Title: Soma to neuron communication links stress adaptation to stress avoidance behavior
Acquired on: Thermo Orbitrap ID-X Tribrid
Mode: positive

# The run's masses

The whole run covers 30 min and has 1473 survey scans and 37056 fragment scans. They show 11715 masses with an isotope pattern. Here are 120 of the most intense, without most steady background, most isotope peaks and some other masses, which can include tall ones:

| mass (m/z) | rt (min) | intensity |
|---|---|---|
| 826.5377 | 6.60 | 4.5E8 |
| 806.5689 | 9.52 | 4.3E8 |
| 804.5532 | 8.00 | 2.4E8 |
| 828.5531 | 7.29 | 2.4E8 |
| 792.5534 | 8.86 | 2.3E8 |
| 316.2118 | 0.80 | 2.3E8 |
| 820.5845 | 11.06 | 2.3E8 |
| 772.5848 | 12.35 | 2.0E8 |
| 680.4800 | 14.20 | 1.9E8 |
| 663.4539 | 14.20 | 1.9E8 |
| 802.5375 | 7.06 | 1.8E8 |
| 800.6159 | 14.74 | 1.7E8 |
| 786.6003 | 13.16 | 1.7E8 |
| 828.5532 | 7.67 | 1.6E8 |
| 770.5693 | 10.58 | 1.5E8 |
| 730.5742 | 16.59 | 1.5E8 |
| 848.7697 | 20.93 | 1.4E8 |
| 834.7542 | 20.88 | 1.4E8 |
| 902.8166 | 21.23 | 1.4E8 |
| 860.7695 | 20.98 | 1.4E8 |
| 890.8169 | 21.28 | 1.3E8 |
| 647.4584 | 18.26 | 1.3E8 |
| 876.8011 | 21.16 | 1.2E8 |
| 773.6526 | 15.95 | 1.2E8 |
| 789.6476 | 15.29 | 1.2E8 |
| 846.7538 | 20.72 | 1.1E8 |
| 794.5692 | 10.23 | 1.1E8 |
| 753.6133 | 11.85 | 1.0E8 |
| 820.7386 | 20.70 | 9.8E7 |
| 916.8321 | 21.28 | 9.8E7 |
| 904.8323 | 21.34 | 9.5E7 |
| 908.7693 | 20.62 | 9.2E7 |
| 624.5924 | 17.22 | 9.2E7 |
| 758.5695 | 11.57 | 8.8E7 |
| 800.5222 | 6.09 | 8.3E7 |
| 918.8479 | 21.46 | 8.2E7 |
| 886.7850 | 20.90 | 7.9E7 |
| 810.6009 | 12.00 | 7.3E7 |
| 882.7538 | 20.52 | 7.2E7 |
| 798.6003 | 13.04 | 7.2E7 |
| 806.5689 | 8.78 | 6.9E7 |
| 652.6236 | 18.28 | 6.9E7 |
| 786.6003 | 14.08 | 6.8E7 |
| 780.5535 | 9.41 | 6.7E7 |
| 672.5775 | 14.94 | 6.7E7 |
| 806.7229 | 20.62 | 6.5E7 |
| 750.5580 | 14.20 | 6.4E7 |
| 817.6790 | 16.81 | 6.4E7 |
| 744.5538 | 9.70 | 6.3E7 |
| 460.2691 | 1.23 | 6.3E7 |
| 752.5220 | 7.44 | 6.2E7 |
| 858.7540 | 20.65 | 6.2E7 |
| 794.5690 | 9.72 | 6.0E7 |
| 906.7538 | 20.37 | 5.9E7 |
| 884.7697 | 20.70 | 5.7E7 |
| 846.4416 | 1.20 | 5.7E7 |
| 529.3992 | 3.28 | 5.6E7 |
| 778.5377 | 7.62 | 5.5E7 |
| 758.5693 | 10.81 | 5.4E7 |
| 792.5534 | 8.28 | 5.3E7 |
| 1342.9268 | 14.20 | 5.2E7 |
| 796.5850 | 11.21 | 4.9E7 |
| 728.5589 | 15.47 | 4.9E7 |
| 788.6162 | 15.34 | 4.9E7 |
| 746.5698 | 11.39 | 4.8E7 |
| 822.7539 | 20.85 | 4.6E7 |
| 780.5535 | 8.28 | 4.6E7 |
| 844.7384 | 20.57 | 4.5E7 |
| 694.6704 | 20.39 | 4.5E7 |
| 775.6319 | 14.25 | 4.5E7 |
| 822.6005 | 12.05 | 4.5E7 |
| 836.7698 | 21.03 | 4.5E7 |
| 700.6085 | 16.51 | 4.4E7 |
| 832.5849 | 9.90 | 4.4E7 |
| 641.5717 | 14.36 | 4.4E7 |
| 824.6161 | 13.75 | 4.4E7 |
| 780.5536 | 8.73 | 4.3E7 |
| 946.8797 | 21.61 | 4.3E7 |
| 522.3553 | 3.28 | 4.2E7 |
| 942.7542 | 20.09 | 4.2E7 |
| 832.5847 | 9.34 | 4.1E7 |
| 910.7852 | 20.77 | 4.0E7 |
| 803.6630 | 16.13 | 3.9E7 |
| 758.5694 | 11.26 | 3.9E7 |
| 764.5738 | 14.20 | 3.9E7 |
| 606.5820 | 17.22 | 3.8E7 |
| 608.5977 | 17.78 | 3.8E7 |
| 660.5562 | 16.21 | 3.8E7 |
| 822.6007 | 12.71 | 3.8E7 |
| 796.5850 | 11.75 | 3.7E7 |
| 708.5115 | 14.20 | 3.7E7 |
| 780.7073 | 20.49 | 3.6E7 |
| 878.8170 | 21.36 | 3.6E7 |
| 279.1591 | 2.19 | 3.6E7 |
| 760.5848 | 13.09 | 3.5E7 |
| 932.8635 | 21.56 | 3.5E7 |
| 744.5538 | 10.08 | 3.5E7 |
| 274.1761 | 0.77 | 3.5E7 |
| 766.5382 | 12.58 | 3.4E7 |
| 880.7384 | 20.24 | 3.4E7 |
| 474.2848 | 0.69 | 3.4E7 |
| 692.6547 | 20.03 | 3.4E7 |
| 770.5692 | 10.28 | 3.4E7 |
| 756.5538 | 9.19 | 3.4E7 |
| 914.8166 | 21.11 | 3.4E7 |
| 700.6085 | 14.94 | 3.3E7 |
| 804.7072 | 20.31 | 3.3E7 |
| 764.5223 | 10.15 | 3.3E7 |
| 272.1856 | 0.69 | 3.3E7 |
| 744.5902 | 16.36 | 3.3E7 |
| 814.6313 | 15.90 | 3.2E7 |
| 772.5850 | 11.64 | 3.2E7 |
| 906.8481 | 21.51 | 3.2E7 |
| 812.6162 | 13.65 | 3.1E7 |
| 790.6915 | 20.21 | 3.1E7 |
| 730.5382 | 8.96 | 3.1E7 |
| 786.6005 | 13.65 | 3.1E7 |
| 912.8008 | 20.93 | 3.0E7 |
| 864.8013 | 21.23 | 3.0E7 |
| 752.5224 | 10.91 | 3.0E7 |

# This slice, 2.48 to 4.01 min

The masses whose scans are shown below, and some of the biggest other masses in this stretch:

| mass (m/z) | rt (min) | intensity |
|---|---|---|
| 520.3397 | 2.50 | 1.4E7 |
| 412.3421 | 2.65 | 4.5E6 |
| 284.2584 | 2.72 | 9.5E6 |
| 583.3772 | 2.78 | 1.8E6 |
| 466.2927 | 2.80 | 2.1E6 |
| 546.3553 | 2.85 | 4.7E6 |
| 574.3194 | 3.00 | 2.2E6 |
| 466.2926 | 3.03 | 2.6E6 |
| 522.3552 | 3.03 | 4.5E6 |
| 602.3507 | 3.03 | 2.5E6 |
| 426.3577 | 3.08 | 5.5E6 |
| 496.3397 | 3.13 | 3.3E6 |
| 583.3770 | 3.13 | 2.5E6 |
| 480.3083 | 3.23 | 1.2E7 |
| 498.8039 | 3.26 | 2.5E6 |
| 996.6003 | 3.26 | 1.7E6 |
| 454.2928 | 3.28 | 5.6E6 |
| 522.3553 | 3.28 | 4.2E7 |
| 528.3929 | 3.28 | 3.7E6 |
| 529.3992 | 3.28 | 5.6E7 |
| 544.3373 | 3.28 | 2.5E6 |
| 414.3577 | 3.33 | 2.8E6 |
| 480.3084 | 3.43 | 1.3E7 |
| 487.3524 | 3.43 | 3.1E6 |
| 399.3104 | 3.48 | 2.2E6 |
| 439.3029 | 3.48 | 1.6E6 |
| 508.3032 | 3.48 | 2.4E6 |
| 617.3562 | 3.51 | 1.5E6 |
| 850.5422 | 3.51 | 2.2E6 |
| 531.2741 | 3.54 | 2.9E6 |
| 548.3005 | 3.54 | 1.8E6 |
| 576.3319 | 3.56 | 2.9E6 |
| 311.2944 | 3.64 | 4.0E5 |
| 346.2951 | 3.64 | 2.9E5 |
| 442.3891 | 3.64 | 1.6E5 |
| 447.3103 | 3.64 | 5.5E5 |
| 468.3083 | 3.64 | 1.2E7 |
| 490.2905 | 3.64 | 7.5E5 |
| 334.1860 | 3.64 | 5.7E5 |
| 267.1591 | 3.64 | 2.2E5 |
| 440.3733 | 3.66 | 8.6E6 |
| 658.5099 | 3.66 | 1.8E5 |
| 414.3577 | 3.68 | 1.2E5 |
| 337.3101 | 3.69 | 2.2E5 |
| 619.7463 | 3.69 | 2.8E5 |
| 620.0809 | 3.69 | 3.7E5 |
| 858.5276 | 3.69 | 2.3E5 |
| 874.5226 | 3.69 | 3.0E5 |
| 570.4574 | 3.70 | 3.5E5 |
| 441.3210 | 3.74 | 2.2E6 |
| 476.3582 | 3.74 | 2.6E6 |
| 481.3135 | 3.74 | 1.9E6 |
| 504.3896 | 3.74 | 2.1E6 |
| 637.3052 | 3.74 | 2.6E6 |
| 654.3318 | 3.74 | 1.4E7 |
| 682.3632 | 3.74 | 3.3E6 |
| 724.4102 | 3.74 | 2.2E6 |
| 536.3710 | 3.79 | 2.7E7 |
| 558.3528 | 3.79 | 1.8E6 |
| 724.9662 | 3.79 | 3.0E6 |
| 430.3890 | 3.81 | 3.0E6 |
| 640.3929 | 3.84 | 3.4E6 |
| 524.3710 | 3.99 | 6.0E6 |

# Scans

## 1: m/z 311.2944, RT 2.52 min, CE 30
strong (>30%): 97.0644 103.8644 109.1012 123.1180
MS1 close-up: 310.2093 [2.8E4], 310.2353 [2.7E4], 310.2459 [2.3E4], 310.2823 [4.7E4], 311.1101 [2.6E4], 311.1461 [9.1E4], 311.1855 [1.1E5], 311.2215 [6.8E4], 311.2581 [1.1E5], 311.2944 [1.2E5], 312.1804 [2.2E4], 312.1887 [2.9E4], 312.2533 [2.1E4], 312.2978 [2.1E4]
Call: Ion formula C20H39O2+; adduct and structure open. Confidence 0.98.

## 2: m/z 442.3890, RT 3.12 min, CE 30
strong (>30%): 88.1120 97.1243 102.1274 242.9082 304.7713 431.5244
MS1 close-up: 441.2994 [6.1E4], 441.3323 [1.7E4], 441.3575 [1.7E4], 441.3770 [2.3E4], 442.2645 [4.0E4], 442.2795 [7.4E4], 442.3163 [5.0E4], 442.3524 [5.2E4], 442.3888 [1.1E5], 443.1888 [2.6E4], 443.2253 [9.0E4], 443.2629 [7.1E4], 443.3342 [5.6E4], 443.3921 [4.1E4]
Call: Ion formula C26H52NO4+; adduct and structure open. Confidence 0.95.
Possible structures for C26H48O4 [M+NH4]+ (probability):
DINCH, CC(C)CCCCCCOC(=O)C1CCCCC1C(=O)OCCCCCCC(C)C: 29%
other: 71%

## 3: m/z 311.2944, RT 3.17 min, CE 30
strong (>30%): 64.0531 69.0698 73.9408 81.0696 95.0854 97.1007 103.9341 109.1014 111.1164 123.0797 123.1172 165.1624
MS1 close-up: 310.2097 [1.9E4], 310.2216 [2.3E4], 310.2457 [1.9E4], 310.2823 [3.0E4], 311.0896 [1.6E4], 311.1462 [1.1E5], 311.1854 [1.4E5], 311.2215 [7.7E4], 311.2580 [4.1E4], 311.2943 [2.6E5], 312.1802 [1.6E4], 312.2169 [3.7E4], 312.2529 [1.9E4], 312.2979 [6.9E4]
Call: Ion formula C20H39O2+; adduct and structure open. Confidence 0.98.

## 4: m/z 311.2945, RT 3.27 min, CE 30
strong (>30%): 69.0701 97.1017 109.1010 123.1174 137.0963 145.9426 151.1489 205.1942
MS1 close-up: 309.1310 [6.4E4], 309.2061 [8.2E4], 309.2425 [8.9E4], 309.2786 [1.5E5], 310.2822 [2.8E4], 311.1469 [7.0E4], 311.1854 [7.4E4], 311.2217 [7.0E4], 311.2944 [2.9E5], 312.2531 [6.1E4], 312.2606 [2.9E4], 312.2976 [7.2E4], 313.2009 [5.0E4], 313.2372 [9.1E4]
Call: Ion formula C20H39O2+; adduct and structure open. Confidence 0.99.

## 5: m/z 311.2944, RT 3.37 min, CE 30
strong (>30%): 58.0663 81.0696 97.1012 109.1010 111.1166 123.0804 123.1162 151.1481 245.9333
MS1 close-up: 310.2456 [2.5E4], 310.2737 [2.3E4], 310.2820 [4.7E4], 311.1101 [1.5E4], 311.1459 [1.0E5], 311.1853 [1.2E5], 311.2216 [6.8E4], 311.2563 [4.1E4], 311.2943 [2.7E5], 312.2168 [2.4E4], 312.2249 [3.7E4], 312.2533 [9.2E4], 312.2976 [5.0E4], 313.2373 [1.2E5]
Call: Ion formula C20H39O2+; adduct and structure open. Confidence 0.98.

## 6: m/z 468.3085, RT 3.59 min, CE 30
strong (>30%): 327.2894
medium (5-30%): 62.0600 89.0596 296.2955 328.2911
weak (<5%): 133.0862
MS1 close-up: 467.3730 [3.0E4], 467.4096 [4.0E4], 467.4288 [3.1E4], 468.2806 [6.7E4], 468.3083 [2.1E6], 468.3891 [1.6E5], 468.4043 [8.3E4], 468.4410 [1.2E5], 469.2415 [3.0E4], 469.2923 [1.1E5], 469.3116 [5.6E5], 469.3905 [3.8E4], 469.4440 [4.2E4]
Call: Lipid: LPE 17:0 (C22H46NO7P, [M+H]+). The spectrum gives chain length, not branching or attachment site.

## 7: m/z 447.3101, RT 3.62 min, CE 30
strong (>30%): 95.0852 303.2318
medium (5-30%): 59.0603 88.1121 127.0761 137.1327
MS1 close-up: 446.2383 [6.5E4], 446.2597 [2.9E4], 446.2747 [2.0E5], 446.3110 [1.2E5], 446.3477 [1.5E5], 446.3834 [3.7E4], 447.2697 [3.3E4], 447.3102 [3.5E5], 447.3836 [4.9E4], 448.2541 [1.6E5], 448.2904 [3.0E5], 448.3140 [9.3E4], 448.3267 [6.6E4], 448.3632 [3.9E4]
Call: Best ion formula, uncertain: C27H43O5+. Confidence 0.85.
Possible structures for C27H42O5 [M+H]+ (probability):
CC(C)=CCCC(C)C1CCC(C)c2c1cc(C)c(OC1OC(C)C(O)C(O)C1C)c2O: 8%
CC(C)CCCC(C)C1CCC2C(=CC(=O)OC3(C)CCC(O)CC3=O)C(=O)CCC21C: 4%
other: 88%

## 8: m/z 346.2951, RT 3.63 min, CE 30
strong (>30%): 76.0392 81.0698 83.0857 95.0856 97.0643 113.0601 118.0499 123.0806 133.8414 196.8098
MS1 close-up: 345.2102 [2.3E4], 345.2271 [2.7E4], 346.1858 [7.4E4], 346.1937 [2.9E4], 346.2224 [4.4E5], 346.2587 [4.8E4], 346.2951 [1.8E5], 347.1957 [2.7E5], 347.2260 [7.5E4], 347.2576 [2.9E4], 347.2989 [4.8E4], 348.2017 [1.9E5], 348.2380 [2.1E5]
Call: Best ion formula, uncertain: C19H40NO4+. Confidence 0.65. The spectrum may be mixed.

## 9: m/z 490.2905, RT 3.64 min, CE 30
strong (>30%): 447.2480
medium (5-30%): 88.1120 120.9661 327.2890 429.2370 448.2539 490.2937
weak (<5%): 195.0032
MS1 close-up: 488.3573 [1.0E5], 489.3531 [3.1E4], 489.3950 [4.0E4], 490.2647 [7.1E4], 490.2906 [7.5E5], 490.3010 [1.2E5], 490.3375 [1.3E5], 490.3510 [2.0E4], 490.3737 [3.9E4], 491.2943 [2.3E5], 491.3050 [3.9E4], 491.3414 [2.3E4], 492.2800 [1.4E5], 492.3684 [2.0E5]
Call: Appears at about the same time as scan 6, and the two masses fit one molecule, C22H46NO7P, as [M+H]+ there and [M+Na]+ here. Tentatively the lipid LPE 17:0 (C22H46NO7P, [M+Na]+). Confidence 0.96.

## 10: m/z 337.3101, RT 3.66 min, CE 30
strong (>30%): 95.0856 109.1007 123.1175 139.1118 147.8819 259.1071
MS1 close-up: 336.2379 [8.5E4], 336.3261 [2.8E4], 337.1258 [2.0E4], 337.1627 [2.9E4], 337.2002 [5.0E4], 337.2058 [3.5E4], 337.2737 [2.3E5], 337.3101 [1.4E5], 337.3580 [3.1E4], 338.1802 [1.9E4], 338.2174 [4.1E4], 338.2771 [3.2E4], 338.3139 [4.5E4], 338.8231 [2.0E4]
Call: Ion formula C22H41O2+; adduct and structure open. Confidence 0.90.
Possible structures for C22H40O2 [M+H]+ (probability):
[(11Z,14Z)-icosa-11,14-dienyl] acetate, CCCCCC=CCC=CCCCCCCCCCCOC(C)=O: 10%
other: 90%

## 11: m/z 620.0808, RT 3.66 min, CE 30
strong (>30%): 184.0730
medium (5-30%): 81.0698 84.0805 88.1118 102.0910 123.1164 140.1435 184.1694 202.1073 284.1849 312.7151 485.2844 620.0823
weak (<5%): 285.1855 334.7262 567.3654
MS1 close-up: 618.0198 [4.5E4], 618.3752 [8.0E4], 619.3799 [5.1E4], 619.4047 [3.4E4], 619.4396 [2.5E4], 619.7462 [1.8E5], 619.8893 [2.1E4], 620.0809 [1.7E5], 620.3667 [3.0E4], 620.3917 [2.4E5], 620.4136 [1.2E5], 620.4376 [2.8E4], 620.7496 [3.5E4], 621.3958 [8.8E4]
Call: Small ions: 140.1435 C9H18N+, 123.1164 C9H15+, 102.0910 C5H12NO+, 88.1118 C5H14N+, 84.0805 C5H10N+. The spectrum may be mixed.

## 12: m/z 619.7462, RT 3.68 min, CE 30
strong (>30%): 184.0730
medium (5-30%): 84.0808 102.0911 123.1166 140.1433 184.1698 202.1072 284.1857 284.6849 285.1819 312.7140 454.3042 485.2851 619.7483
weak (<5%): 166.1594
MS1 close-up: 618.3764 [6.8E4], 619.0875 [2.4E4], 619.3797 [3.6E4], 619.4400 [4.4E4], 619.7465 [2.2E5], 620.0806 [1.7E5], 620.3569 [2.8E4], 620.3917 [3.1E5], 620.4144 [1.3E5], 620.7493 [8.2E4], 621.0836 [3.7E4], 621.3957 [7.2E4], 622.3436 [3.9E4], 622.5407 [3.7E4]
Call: Small ions: 140.1433 C9H18N+, 123.1166 C9H15+, 102.0911 C5H12NO+, 84.0808 C5H10N+. The spectrum may be mixed.

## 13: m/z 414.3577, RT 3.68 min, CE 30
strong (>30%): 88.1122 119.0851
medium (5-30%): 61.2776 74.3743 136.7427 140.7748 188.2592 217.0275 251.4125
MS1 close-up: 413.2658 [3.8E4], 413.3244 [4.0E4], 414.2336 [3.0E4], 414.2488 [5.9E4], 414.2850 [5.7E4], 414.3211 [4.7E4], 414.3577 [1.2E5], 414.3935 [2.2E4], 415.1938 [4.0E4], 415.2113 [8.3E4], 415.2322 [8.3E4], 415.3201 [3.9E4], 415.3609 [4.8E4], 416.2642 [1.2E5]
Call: Best ion formula, uncertain: C24H48NO4+. Confidence 0.89. The spectrum may be mixed.

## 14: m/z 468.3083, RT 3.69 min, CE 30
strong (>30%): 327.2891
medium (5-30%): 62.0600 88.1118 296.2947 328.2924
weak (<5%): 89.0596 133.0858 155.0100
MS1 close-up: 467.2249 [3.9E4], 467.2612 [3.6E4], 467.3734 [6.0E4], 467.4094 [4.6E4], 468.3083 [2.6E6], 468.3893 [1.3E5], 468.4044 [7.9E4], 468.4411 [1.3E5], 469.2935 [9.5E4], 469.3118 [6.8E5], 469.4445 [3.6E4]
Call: [M+H]+ of LPE 17:0, C22H46NO7P (rule-based lipid annotation). Branching and the place of the chain on the backbone are not determined.

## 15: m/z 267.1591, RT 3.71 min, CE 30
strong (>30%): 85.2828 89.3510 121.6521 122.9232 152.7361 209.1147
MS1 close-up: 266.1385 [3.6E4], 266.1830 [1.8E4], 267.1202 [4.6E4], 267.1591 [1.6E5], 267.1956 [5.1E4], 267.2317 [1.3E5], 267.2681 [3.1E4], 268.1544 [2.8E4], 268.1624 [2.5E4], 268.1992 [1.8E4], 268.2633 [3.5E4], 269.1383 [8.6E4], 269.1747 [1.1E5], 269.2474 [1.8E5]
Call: Best ion formula, uncertain: C15H23O4+. This scan alone may not settle the call. Much of the strong signal is not assigned to this ion. The spectrum may be mixed.

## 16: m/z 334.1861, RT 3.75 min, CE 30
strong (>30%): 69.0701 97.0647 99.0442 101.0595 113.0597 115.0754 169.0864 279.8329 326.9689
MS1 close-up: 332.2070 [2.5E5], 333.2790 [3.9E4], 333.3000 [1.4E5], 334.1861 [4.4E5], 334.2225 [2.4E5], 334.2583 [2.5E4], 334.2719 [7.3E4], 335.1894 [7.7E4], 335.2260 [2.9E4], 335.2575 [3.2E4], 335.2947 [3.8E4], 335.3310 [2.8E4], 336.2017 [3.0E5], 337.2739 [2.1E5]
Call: Ion formula C15H28NO7+; adduct and structure open. Confidence 0.97.

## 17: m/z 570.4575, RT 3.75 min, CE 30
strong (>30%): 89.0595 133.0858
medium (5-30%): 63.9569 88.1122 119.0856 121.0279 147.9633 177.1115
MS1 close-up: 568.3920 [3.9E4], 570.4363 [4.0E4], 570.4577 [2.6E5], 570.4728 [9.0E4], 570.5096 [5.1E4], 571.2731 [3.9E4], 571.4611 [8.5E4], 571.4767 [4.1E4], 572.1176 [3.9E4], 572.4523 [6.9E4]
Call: Likely formula C29H60O9 ([M+NH4]+, ion C29H64NO9+). Confidence 0.92.
Possible structures for C29H60O9 [M+NH4]+ (probability):
CCCCCCCCCCCC(C)OCCOCCOCCOCCOCCOCCOCCOCCO: 26%
CCCCCCCCCCCCCOCCOCCOCCOCCOCCOCCOCCOCCO: 14%
CCCCCCCCCCC(CC)OCCOCCOCCOCCOCCOCCOCCOCCO (in silico): 4%
CCCCCCC(CCCCCC)OCCOCCOCCOCCOCCOCCOCCOCCO (in silico): 3%
other: 53%

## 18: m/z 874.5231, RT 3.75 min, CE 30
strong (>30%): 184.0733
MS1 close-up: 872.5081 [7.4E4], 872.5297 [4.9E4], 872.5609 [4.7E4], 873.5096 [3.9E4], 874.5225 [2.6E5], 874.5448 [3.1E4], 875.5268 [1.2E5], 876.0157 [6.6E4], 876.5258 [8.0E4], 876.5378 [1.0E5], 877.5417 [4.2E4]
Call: Best ion formula, uncertain: C48H77NO11P+. Confidence 0.68. Likely class: Glycerophospholipids.

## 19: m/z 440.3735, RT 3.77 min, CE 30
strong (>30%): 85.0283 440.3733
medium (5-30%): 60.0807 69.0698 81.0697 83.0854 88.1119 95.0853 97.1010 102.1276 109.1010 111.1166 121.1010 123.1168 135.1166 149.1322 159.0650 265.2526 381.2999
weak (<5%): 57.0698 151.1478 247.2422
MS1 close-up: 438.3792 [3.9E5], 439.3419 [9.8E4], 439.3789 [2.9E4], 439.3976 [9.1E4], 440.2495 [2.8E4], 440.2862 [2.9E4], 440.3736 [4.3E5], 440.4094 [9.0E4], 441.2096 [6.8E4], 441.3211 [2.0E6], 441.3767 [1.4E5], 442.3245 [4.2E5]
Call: Lipid: CAR 19:1 (C26H49NO4, [M+H]+). Double-bond position and branching are not determined.

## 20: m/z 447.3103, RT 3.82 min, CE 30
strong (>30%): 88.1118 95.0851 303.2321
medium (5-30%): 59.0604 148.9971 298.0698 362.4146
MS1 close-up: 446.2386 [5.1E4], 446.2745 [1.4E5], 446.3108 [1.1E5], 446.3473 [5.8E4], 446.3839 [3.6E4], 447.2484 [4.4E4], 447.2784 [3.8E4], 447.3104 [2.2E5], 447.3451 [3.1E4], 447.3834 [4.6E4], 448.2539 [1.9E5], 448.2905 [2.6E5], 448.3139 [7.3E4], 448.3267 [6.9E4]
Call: Best ion formula, uncertain: C27H43O5+. This ion alone may not settle the call. Confidence 0.70.

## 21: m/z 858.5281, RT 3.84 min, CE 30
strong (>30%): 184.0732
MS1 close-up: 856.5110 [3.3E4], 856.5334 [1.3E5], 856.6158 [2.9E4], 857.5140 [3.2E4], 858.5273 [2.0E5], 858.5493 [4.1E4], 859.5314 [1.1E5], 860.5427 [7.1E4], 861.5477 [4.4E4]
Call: Best ion formula, uncertain: C46H78NNaO10P+. This ion alone may not settle the call. Confidence 0.59.

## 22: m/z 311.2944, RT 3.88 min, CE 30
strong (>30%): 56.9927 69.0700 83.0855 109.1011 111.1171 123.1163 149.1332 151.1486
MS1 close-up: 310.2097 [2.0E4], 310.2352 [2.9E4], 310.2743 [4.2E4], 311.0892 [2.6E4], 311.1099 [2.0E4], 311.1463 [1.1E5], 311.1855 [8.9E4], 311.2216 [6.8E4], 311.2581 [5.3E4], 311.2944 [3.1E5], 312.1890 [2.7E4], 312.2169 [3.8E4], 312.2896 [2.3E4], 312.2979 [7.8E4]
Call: Ion formula C20H39O2+; adduct and structure open. Confidence 0.99.
Possible structures for C20H38O2 [M+H]+ (probability):
CCC(C)(O)CCC1C(C)(O)CCC2C(C)(C)CCCC21C: 12%
CC(CCO)CCC1(C)C(C)CCC2(C)C1CCCC2(C)O: 5%
CC1(C)CC(C)(C)CC(O)(C2(O)CC(C)(C)CC(C)(C)C2)C1: 4%
other: 79%

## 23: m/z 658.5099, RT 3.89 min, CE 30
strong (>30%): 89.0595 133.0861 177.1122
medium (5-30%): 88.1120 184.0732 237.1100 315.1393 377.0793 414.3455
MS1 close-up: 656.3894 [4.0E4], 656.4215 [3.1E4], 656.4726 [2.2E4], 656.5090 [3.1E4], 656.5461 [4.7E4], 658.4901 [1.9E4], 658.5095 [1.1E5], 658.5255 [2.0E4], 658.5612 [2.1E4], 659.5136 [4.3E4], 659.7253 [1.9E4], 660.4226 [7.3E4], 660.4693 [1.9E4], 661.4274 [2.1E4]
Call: Ion formula C33H72NO11+; adduct and structure open. Confidence 0.97.

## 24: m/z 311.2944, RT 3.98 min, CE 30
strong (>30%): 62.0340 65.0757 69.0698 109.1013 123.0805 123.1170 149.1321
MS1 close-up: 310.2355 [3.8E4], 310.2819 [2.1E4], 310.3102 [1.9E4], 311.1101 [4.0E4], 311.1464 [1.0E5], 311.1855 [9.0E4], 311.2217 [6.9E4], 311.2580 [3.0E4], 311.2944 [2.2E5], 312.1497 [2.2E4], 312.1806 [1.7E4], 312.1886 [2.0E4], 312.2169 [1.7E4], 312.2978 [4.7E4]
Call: Ion formula C20H39O2+; adduct and structure open. Confidence 0.98.

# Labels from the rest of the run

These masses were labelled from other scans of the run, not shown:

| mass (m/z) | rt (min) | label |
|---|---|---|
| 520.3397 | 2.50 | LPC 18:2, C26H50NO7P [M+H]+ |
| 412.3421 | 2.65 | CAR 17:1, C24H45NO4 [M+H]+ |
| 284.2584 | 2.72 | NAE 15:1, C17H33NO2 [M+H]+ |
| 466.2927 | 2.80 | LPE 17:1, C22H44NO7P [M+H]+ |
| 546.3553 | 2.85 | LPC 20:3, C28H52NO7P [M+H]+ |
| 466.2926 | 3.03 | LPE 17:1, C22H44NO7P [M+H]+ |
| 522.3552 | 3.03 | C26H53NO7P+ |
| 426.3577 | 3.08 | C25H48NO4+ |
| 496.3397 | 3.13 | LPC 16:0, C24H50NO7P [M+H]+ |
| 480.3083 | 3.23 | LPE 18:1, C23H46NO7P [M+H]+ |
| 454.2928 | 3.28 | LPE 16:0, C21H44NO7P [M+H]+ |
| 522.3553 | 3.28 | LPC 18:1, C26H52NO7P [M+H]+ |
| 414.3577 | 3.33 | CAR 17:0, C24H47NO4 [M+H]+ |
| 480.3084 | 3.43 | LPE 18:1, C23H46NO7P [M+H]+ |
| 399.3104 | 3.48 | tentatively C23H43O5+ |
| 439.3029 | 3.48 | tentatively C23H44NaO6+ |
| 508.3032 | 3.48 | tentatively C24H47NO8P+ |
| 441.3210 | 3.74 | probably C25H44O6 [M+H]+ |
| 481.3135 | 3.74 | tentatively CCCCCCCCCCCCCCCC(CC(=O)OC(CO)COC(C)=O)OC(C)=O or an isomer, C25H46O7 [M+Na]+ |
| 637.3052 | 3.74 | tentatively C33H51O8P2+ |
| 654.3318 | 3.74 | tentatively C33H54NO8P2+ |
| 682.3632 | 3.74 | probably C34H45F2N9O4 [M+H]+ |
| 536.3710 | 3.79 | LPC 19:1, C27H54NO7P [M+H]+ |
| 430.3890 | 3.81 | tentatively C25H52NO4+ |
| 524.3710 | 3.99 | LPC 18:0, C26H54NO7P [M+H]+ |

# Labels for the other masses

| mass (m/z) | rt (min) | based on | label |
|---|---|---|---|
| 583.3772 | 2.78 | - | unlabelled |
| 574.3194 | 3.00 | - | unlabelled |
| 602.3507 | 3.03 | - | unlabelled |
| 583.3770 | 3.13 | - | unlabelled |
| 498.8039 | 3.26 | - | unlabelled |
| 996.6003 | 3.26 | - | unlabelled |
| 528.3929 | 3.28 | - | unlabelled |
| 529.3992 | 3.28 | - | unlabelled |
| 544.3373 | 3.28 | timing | probably [M+Na]+ of the molecule that gives 522.3553 (LPC 18:1) |
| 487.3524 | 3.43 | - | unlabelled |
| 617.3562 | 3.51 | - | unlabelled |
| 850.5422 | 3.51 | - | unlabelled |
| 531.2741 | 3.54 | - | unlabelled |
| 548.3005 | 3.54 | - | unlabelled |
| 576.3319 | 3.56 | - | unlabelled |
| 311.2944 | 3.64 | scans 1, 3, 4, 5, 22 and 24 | C20H39O2+ |
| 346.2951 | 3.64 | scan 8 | tentatively C19H40NO4+ (the spectrum may be mixed) |
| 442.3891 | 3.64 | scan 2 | C26H52NO4+ |
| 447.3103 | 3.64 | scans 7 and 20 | tentatively C27H43O5+ |
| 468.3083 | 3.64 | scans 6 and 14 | LPE 17:0, C22H46NO7P [M+H]+ |
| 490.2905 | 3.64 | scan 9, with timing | probably [M+Na]+ of the molecule that gives 468.3083 (LPE 17:0) |
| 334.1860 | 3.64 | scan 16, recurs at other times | C15H28NO7+ (perhaps background, or a peak's tail) |
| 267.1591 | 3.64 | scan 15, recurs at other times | tentatively C15H23O4+ (the spectrum may be mixed) (perhaps background, or a peak's tail) |
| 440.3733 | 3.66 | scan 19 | CAR 19:1, C26H49NO4 [M+H]+ |
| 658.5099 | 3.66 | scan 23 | C33H72NO11+ |
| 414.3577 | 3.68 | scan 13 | tentatively C24H48NO4+ (the spectrum may be mixed) |
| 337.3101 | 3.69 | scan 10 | C22H41O2+ |
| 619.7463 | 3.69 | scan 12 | unlabelled |
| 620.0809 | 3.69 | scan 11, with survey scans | probably an isotope peak of 619.7463 |
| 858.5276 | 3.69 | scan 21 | tentatively C46H78NNaO10P+ |
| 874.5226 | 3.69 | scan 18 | tentatively C48H77NO11P+ |
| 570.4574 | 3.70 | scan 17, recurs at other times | probably C29H60O9 [M+NH4]+ (perhaps background, or a peak's tail) |
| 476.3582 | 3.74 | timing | probably [M+NH4]+ of the molecule that gives 481.3135 (C25H46O7) |
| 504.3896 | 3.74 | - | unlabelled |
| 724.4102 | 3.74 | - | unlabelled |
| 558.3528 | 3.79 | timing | probably [M+Na]+ of the molecule that gives 536.3710 (LPC 19:1) |
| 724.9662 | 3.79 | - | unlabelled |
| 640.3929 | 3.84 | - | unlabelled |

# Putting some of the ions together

- At 3.28 min, 2 masses probably come from one molecule, LPC 18:1 (C26H52NO7P): 522.3553 [M+H]+ and 544.3373 [M+Na]+.
- At 3.64 min, 2 masses probably come from one molecule, LPE 17:0 (C22H46NO7P): 468.3083 [M+H]+ and 490.2905 [M+Na]+.
- At 3.74 min, 2 masses probably come from one molecule, tentatively CCCCCCCCCCCCCCCC(CC(=O)OC(CO)COC(C)=O)OC(C)=O or an isomer (C25H46O7): 481.3135 [M+Na]+ and 476.3582 [M+NH4]+.
- At 3.79 min, 2 masses probably come from one molecule, LPC 19:1 (C27H54NO7P): 536.3710 [M+H]+ and 558.3528 [M+Na]+.